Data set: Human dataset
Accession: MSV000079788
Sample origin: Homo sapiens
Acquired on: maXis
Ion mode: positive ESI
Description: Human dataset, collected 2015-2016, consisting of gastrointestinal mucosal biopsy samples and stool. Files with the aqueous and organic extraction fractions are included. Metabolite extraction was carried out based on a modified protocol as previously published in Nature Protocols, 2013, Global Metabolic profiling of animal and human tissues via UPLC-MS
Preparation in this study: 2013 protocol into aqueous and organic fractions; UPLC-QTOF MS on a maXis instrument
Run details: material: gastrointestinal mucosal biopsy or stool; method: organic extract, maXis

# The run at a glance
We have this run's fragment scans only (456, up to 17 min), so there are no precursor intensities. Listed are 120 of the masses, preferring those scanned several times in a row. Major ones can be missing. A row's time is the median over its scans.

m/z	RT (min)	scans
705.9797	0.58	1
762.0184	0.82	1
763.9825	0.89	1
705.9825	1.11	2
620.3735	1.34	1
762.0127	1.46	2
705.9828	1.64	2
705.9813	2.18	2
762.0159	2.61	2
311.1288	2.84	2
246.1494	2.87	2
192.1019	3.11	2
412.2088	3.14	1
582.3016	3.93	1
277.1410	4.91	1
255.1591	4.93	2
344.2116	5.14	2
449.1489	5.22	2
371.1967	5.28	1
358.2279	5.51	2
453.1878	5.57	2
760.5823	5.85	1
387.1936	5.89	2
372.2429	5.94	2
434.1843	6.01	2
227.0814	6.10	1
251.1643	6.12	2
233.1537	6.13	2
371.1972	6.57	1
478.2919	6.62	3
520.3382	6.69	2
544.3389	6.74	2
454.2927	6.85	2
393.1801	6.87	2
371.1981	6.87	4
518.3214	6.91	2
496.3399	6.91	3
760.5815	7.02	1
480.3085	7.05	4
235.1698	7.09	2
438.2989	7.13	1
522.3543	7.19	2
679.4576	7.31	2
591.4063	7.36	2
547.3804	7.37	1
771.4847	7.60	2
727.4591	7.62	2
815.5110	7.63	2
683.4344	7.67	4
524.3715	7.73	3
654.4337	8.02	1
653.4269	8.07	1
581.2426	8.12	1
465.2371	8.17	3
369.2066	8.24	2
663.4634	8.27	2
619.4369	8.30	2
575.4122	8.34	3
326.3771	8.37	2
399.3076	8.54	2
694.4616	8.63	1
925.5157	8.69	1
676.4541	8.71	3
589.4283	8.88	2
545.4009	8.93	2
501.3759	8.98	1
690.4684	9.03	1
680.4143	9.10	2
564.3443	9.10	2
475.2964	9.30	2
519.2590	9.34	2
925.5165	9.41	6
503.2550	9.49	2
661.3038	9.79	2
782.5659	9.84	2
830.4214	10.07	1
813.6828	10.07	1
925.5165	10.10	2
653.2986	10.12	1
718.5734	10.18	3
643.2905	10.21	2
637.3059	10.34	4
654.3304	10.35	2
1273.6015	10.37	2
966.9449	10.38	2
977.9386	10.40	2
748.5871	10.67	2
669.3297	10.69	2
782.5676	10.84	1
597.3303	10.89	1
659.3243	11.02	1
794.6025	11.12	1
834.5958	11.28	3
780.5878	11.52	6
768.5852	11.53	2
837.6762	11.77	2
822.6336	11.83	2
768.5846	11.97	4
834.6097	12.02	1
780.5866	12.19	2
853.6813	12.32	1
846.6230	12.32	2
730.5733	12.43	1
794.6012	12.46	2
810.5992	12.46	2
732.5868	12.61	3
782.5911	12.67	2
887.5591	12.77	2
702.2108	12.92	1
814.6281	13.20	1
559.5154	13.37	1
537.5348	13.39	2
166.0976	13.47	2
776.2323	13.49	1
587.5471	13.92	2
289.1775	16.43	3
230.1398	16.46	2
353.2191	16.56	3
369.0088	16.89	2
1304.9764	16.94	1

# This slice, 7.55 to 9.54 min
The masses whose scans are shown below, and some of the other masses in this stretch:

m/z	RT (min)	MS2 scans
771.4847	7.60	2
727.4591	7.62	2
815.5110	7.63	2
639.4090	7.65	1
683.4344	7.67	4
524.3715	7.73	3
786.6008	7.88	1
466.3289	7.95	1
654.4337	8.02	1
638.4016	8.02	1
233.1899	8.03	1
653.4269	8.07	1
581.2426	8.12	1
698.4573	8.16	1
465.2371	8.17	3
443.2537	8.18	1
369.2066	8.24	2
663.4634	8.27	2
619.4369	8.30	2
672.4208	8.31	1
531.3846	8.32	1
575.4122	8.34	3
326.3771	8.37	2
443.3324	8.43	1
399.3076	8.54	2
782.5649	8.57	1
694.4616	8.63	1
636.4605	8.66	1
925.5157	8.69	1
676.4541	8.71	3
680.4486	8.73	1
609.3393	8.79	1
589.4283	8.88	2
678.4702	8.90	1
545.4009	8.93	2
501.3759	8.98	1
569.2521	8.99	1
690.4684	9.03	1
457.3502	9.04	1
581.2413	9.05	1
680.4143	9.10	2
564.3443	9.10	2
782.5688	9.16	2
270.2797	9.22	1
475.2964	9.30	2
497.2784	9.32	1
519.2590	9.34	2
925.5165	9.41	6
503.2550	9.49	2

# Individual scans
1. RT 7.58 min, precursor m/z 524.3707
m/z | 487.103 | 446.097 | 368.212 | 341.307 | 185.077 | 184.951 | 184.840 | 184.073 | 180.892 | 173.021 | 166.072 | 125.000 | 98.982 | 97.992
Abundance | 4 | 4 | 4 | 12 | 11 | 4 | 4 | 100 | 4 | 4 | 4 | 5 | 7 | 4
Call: The ion is C26H55NO7P+. Confidence 0.99. Likely class: Glycerophospholipids.
Fragment ions: 125.000 C2H6O4P+

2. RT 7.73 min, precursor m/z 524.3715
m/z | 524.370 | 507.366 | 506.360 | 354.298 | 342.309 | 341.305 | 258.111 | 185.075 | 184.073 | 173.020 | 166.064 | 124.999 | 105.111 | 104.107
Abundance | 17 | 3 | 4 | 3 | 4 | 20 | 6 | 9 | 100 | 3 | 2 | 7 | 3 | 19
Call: Level 3: LPC 18:0 | C26H54NO7P | [M+H]+.
Fragment ions: 104.107 C5H14NO+; 124.999 C2H6O4P+; 341.305 C21H41O3+ loss of C5H14NO4P; 506.360 C26H53NO6P+ loss of H2O; 524.370 precursor

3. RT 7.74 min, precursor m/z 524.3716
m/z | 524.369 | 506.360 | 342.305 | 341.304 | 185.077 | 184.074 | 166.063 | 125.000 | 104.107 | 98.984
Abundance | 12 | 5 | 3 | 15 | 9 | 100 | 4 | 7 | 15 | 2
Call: Fragments are those of a lysophosphatidylcholine. Mass fits LPC 18:0, C26H54NO7P, as [M+H]+.
Fragment ions: 104.107 C5H14NO+; 125.000 C2H6O4P+; 341.304 C21H41O3+ loss of C5H14NO4P; 506.360 C26H53NO6P+ loss of H2O; 524.369 precursor

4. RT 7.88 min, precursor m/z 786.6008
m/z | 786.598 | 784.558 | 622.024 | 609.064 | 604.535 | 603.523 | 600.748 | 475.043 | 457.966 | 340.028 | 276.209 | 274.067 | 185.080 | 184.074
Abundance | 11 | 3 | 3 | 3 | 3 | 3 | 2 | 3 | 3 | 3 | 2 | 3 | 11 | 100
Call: Lipid: PC 36:2 (C44H84NO8P, [M+H]+).

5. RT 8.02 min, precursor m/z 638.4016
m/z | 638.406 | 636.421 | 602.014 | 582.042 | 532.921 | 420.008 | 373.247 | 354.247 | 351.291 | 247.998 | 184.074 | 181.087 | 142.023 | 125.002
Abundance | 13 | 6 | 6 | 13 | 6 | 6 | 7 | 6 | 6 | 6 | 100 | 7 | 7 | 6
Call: Tentatively the lipid PC 23:1;O2 (C31H60NO10P, [M+H]+). A better scan would help confirm this. Confidence 0.77.
Fragment ions: 351.291 C22H39O3+; 354.247 C16H36NO7+; 373.247 C20H38O4P+; 638.406 precursor

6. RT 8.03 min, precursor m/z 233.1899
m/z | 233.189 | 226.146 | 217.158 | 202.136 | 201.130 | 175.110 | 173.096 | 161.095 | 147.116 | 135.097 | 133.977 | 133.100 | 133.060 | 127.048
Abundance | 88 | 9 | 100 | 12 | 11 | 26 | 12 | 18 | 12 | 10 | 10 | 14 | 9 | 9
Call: Tentative composition C16H25O+. Confidence 0.85.
Fragment ions: 133.100 C10H13+ loss of C6H12O; 147.116 C11H15+ loss of C5H10O; 161.095 C11H13O+ loss of C5H12; 175.110 C12H15O+ loss of C4H10; 217.158 C15H21O+ loss of CH4; 233.189 precursor

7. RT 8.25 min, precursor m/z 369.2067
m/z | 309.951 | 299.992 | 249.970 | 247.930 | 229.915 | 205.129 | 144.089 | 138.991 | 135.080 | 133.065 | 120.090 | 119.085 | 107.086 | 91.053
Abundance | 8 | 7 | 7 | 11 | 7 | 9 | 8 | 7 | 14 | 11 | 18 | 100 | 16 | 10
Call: Tentative composition C23H29O4+. Confidence 0.58.
Fragment ions: 91.053 C7H7+; 107.086 C8H11+; 119.085 C9H11+; 133.065 C9H9O+; 135.080 C9H11O+

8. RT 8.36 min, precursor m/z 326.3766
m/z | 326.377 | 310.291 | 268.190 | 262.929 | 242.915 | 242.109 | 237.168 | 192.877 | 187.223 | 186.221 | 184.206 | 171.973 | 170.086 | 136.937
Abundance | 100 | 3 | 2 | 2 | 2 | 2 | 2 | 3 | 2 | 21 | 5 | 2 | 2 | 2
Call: [M]+ of C22H48N; a weak lead is Didecyl-dimethylammonium, CCCCCCCCCC[N+](C)(C)CCCCCCCCCC or something close to it. Confidence 0.61. Likely class: Organonitrogen compounds.
Fragment ions: 184.206 C12H26N+ loss of C10H22; 186.221 C12H28N+ loss of C10H20; 326.377 precursor

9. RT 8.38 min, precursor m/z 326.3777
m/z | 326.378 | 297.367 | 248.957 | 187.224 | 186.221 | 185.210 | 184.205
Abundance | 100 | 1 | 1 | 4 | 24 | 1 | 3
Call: Didecyl-dimethylammonium, CCCCCCCCCC[N+](C)(C)CCCCCCCCCC or a close isomer (C22H48N, [M]+). Confidence 0.95. Likely class: Organonitrogen compounds.
Fragment ions: 184.205 C12H26N+ loss of C10H22; 186.221 C12H28N+ loss of C10H20; 326.378 precursor
Possible structures for C22H48N [M]+ (probability): Didecyl-dimethylammonium, CCCCCCCCCC[N+](C)(C)CCCCCCCCCC (48%); other (52%)

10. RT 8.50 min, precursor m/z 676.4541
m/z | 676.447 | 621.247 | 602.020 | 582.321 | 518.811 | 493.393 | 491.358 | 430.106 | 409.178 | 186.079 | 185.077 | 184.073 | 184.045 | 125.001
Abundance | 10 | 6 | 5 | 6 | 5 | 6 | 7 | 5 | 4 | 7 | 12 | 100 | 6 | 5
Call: Tentative composition C35H67NO9P+.

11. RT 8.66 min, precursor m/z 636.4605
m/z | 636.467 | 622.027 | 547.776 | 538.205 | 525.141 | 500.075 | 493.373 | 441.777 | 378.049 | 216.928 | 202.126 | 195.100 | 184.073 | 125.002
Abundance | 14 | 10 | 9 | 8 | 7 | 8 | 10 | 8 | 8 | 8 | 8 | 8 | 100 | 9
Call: [M+H]+ of PC 25:0, C33H66NO8P (rule-based lipid annotation).
Fragment ions: 195.100 C11H15O3+

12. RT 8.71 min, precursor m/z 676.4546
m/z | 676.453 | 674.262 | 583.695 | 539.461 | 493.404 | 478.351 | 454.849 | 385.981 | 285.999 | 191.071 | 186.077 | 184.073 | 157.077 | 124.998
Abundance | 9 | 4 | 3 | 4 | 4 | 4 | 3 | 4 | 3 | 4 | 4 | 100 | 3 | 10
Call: Likely formula C35H66NO9P ([M+H]+, ion C35H67NO9P+). Confidence 0.75. Likely class: Glycerophospholipids.

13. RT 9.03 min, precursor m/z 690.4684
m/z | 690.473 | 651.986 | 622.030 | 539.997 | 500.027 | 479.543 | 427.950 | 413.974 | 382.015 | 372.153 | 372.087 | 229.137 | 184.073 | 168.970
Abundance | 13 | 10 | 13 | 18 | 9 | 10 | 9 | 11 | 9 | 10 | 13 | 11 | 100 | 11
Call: Probably PS 30:0, C36H70NO10P, as [M+H-H2O]+. Confidence 0.75.

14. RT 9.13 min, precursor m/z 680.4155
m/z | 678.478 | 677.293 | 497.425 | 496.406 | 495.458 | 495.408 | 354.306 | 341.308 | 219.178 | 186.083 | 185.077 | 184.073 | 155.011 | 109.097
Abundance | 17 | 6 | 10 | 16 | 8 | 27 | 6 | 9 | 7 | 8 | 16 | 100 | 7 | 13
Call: Tentatively the lipid PS 27:1;O (C33H62NO11P, [M+H]+). A better scan would help confirm this. Confidence 0.58.

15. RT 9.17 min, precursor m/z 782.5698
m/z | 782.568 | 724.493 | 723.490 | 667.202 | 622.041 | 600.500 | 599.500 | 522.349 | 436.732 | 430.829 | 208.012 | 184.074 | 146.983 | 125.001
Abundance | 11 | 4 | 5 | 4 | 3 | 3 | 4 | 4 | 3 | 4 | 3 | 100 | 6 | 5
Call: Tentative composition C44H81NO8P+. Confidence 0.67. Likely class: Glycerophospholipids.
Fragment ions: 125.001 C2H6O4P+; 146.983 C4H4O4P+; 599.500 C39H67O4+ loss of C5H14NO4P; 723.490 C41H72O8P+ loss of C3H9N; 782.568 precursor

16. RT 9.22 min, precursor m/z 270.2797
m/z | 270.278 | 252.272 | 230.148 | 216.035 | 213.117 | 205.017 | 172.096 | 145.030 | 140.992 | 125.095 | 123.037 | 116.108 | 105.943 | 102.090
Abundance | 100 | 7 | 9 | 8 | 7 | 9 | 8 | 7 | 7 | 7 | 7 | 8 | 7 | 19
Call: Tentative composition C17H36NO+.

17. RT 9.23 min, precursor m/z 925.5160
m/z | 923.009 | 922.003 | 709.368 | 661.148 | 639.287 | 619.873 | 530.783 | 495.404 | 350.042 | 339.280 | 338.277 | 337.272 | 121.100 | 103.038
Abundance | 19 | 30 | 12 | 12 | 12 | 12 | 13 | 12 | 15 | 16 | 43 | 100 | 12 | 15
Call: Likely CCCCCC=CCC=CCCCCCCCC(=O)OCC(O)COP(=O)(O)OCC(O)COP(=O)(O)OCC(O)COC(=O)CCCCCCCC=CCC=CCCCCC or a close isomer (C45H82O15P2, [M+H]+). Confidence 0.75. Likely class: Glycerophospholipids.
Fragment ions: 103.038 C4H7O3+; 121.100 C9H13+; 337.272 C21H37O3+; 639.287 C25H53O14P2+; 709.368 C30H63O14P2+
Possible structures for C45H82O15P2 [M+H]+ (probability): CCCCCC=CCC=CCCCCCCCC(=O)OCC(O)COP(=O)(O)OCC(O)COP(=O)(O)OCC(O)COC(=O)CCCCCCCC=CCC=CCCCCC (43%); DLCL 36:4, CCCCCC=CC=CCCCCCCCCC(=O)OCC(O)COP(=O)(O)OCC(O)COP(=O)(O)OCC(O)COC(=O)CCCCCCCCC=CC=CCCCCC (7%); other (50%)

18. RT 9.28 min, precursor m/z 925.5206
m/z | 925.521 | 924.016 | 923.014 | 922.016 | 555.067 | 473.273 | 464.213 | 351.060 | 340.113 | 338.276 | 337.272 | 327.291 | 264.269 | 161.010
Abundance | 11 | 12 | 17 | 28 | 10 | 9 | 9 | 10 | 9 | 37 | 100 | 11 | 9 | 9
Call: Likely CCCCCC=CCC=CCCCCCCCC(=O)OCC(O)COP(=O)(O)OCC(O)COP(=O)(O)OCC(O)COC(=O)CCCCCCCC=CCC=CCCCCC or a close isomer (C45H82O15P2, [M+H]+). Confidence 0.75.
Fragment ions: 327.291 C20H39O3+; 337.272 C21H37O3+; 925.521 precursor
Possible structures for C45H82O15P2 [M+H]+ (probability): CCCCCC=CCC=CCCCCCCCC(=O)OCC(O)COP(=O)(O)OCC(O)COP(=O)(O)OCC(O)COC(=O)CCCCCCCC=CCC=CCCCCC (43%); other (57%)

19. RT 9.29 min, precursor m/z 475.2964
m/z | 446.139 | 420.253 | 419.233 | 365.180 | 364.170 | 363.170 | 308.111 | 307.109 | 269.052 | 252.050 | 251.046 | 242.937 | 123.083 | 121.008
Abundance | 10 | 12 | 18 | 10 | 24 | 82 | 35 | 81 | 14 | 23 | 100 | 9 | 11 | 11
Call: Tentative composition C28H44O4P+. Confidence 0.84. Likely class: Organic phosphoric acids and derivatives.
Fragment ions: 251.046 C12H12O4P+; 307.109 C16H20O4P+ loss of C12H24; 363.170 C20H28O4P+ loss of C8H16; 419.233 C24H36O4P+ loss of C4H8
Possible structures for C28H43O4P [M+H]+ (probability): CC(C)(C)CC(C)(C)c1ccc(OP(=O)(O)Oc2ccc(C(C)(C)CC(C)(C)C)cc2)cc1 (30%); 2-hexyldecyl diphenyl phosphate, CCCCCCCCC(CCCCCC)COP(=O)(Oc1ccccc1)Oc1ccccc1 (6%); bis(2,4-ditert-butylphenyl) hydrogen phosphate, CC(C)(C)c1ccc(OP(=O)(O)Oc2ccc(C(C)(C)C)cc2C(C)(C)C)c(C(C)(C)C)c1 (6%); bis(4-octylphenyl) hydrogen phosphate, CCCCCCCCc1ccc(OP(=O)(O)Oc2ccc(CCCCCCCC)cc2)cc1 (6%); other (52%)

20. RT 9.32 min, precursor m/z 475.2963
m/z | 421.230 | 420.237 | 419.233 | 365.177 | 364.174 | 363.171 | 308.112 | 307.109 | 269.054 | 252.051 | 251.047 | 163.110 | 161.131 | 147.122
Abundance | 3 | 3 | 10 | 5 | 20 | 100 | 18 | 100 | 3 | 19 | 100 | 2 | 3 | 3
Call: Likely formula C28H43O4P ([M+H]+, ion C28H44O4P+). Confidence 0.88. Likely class: Organic phosphoric acids and derivatives.
Fragment ions: 307.109 C16H20O4P+ loss of C12H24; 363.171 C20H28O4P+ loss of C8H16; 419.233 C24H36O4P+ loss of C4H8

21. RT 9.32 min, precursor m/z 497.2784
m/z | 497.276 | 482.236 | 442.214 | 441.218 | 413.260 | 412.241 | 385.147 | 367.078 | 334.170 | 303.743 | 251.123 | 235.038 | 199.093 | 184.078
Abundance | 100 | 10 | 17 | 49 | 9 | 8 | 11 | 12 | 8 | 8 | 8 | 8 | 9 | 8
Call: Comes out with scan 20, and the two masses fit one molecule, C28H43O4P, as [M+H]+ there and [M+Na]+ here. The ion is then C28H43NaO4P+.

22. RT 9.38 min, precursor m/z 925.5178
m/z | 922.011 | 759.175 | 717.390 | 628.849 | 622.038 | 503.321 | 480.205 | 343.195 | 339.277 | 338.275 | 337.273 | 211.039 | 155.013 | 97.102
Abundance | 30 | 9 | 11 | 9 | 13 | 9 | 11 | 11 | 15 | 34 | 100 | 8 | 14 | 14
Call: Likely CCCCCC=CCC=CCCCCCCCC(=O)OCC(O)COP(=O)(O)OCC(O)COP(=O)(O)OCC(O)COC(=O)CCCCCCCC=CCC=CCCCCC or a close isomer (C45H82O15P2, [M+H]+). Confidence 0.75. Likely class: Glycerophospholipids.
Fragment ions: 97.102 C7H13+; 211.039 C13H7O3+; 337.273 C21H37O3+
Possible structures for C45H82O15P2 [M+H]+ (probability): CCCCCC=CCC=CCCCCCCCC(=O)OCC(O)COP(=O)(O)OCC(O)COP(=O)(O)OCC(O)COC(=O)CCCCCCCC=CCC=CCCCCC (43%); DLCL 36:4, CCCCCC=CC=CCCCCCCCCC(=O)OCC(O)COP(=O)(O)OCC(O)COP(=O)(O)OCC(O)COC(=O)CCCCCCCCC=CC=CCCCCC (3%); other (54%)

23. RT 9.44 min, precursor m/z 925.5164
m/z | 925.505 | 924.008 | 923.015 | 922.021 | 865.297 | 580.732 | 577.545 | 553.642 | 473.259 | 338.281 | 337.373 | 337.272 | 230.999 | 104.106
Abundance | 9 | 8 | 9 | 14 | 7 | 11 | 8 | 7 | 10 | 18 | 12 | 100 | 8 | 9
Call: Likely CCCCCC=CCC=CCCCCCCCC(=O)OCC(O)COP(=O)(O)OCC(O)COP(=O)(O)OCC(O)COC(=O)CCCCCCCC=CCC=CCCCCC or a close isomer (C45H82O15P2, [M+H]+). Confidence 0.75. Likely class: Glycerophospholipids.
Fragment ions: 337.272 C21H37O3+
Possible structures for C45H82O15P2 [M+H]+ (probability): CCCCCC=CCC=CCCCCCCCC(=O)OCC(O)COP(=O)(O)OCC(O)COP(=O)(O)OCC(O)COC(=O)CCCCCCCC=CCC=CCCCCC (43%); DLCL 36:4, CCCCCC=CC=CCCCCCCCCC(=O)OCC(O)COP(=O)(O)OCC(O)COP(=O)(O)OCC(O)COC(=O)CCCCCCCCC=CC=CCCCCC (5%); CCC=CCC=CCC=CCCCCCCCC(=O)OCC(O)COP(=O)(O)OCC(O)COP(=O)(O)OCC(O)COC(=O)CCCCCCCCCC=CCCCCCC (3%); CCC=CCC=CCC=CCCCCCCCC(=O)OCC(O)COP(=O)(O)OCC(O)COP(=O)(O)OCC(O)COC(=O)CCCCCCCC=CCCCCCCCC (3%); other (46%)

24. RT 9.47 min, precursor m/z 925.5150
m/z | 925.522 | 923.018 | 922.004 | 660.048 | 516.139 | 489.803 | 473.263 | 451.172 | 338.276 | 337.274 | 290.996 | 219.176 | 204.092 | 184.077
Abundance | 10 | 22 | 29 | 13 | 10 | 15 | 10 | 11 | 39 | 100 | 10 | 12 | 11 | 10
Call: [M+H]+ of C45H82O15P2; a weak lead is CCCCCC=CCC=CCCCCCCCC(=O)OCC(O)COP(=O)(O)OCC(O)COP(=O)(O)OCC(O)COC(=O)CCCCCCCC=CCC=CCCCCC or something close to it. Confidence 0.58.
Possible structures for C45H82O15P2 [M+H]+ (probability): CCCCCC=CCC=CCCCCCCCC(=O)OCC(O)COP(=O)(O)OCC(O)COP(=O)(O)OCC(O)COC(=O)CCCCCCCC=CCC=CCCCCC (34%); DLCL 36:4, CCCCCC=CC=CCCCCCCCCC(=O)OCC(O)COP(=O)(O)OCC(O)COP(=O)(O)OCC(O)COC(=O)CCCCCCCCC=CC=CCCCCC (5%); CCC=CCC=CCC=CCCCCCCCC(=O)OCC(O)COP(=O)(O)OCC(O)COP(=O)(O)OCC(O)COC(=O)CCCCCCCC=CCCCCCCCC (4%); CCC=CC=CC=CCCCCCCCCCC(=O)OCC(O)COP(=O)(O)OCC(O)COP(=O)(O)OCC(O)COC(=O)CCCCCCCCCC=CCCCCCC (3%); CCCCCC=CCC=CCC=CCCCCC(=O)OCC(O)COP(=O)(O)OCC(O)COP(=O)(O)OCC(O)COC(=O)CCCCCCCC=CCCCCCCCC (3%); other (51%)

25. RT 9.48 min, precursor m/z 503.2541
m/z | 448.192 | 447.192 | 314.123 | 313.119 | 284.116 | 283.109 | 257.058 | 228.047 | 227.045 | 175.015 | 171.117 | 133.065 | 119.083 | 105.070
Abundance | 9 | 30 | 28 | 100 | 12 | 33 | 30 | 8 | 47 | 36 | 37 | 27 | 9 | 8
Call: Tentative composition C28H40O6P+. Confidence 0.52.
Fragment ions: 105.070 C8H9+; 133.065 C9H9O+; 171.117 C13H15+; 175.015 C6H8O4P+; 227.045 C10H12O4P+; 283.109 C14H20O4P+; 313.119 C15H22O5P+ loss of C13H18O; 447.192 C24H32O6P+ loss of C4H8

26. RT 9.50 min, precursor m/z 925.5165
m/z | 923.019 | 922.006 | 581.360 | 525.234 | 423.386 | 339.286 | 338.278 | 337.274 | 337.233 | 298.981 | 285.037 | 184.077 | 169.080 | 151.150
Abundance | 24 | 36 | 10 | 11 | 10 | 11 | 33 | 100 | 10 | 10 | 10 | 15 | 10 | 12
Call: Likely CCCCCC=CCC=CCCCCCCCC(=O)OCC(O)COP(=O)(O)OCC(O)COP(=O)(O)OCC(O)COC(=O)CCCCCCCC=CCC=CCCCCC or a close isomer (C45H82O15P2, [M+H]+). Confidence 0.75. Likely class: Glycerophospholipids.
Fragment ions: 337.274 C21H37O3+; 339.286 C21H39O3+
Possible structures for C45H82O15P2 [M+H]+ (probability): CCCCCC=CCC=CCCCCCCCC(=O)OCC(O)COP(=O)(O)OCC(O)COP(=O)(O)OCC(O)COC(=O)CCCCCCCC=CCC=CCCCCC (43%); DLCL 36:4, CCCCCC=CC=CCCCCCCCCC(=O)OCC(O)COP(=O)(O)OCC(O)COP(=O)(O)OCC(O)COC(=O)CCCCCCCCC=CC=CCCCCC (4%); other (53%)

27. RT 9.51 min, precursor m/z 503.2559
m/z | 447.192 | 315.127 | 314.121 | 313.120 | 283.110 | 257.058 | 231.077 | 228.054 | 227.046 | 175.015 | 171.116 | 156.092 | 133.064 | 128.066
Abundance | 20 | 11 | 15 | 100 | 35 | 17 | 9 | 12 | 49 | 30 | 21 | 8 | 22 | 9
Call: Tentative composition C28H40O6P+. Confidence 0.52.
Fragment ions: 133.064 C9H9O+; 171.116 C13H15+; 175.015 C6H8O4P+; 227.046 C10H12O4P+; 231.077 C10H16O4P+; 283.110 C14H20O4P+; 313.120 C15H22O5P+ loss of C13H18O; 447.192 C24H32O6P+ loss of C4H8

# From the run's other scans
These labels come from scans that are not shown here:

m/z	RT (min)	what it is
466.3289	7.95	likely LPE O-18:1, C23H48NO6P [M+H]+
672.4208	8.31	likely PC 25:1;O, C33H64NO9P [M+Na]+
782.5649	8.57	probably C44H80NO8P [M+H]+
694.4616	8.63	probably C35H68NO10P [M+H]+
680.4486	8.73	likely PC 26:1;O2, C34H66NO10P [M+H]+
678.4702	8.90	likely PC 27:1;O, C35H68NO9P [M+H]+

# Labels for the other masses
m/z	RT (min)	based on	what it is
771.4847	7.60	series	likely a PEG-type polymer or detergent, in a series with steps of C2H4O
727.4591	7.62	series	likely a PEG-type polymer or detergent, in a series with steps of C2H4O
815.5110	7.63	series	likely a PEG-type polymer or detergent, in a series with steps of C2H4O
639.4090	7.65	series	likely a PEG-type polymer or detergent, in a series with steps of C2H4O
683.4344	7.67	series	likely a PEG-type polymer or detergent, in a series with steps of C2H4O
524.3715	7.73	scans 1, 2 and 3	LPC 18:0, C26H54NO7P [M+H]+
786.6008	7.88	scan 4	PC 36:2, C44H84NO8P [M+H]+
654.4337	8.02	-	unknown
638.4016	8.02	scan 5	tentatively PC 23:1;O2, C31H60NO10P [M+H]+
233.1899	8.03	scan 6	tentatively C16H25O+
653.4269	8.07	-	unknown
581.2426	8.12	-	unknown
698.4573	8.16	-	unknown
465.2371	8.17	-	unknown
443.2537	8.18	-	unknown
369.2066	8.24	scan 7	tentatively C23H29O4+
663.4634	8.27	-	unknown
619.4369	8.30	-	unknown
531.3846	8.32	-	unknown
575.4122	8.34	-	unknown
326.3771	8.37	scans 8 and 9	Didecyl-dimethylammonium or an isomer, C22H48N [M]+, usually a lab contaminant
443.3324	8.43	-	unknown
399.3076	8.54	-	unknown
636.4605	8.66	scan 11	PC 25:0, C33H66NO8P [M+H]+
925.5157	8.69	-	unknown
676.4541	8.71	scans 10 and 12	probably C35H66NO9P [M+H]+
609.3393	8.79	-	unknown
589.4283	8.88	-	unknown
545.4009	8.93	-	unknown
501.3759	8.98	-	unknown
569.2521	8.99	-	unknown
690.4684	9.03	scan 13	likely PS 30:0, C36H70NO10P [M+H-H2O]+
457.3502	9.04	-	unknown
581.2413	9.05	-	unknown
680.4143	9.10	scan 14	tentatively PS 27:1;O, C33H62NO11P [M+H]+
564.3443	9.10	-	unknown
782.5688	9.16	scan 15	tentatively C44H81NO8P+
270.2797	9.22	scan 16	tentatively C17H36NO+
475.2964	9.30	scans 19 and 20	probably C28H43O4P [M+H]+
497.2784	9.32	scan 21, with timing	probably [M+Na]+ of the molecule that gives 475.2964 (C28H43O4P)
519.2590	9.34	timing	probably [M+2Na-H]+ of the molecule that gives 475.2964 (C28H43O4P)
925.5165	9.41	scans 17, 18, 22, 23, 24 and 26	likely CCCCCC=CCC=CCCCCCCCC(=O)OCC(O)COP(=O)(O)OCC(O)COP(=O)(O)OCC(O)COC(=O)CCCCCCCC=CCC=CCCCCC or an isomer, C45H82O15P2 [M+H]+
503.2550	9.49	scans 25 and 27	tentatively C28H40O6P+

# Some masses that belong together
- At 9.30 min, 3 masses probably come from one molecule, C28H43O4P: 475.2964 [M+H]+, 497.2784 [M+Na]+ and 519.2590 [M+2Na-H]+.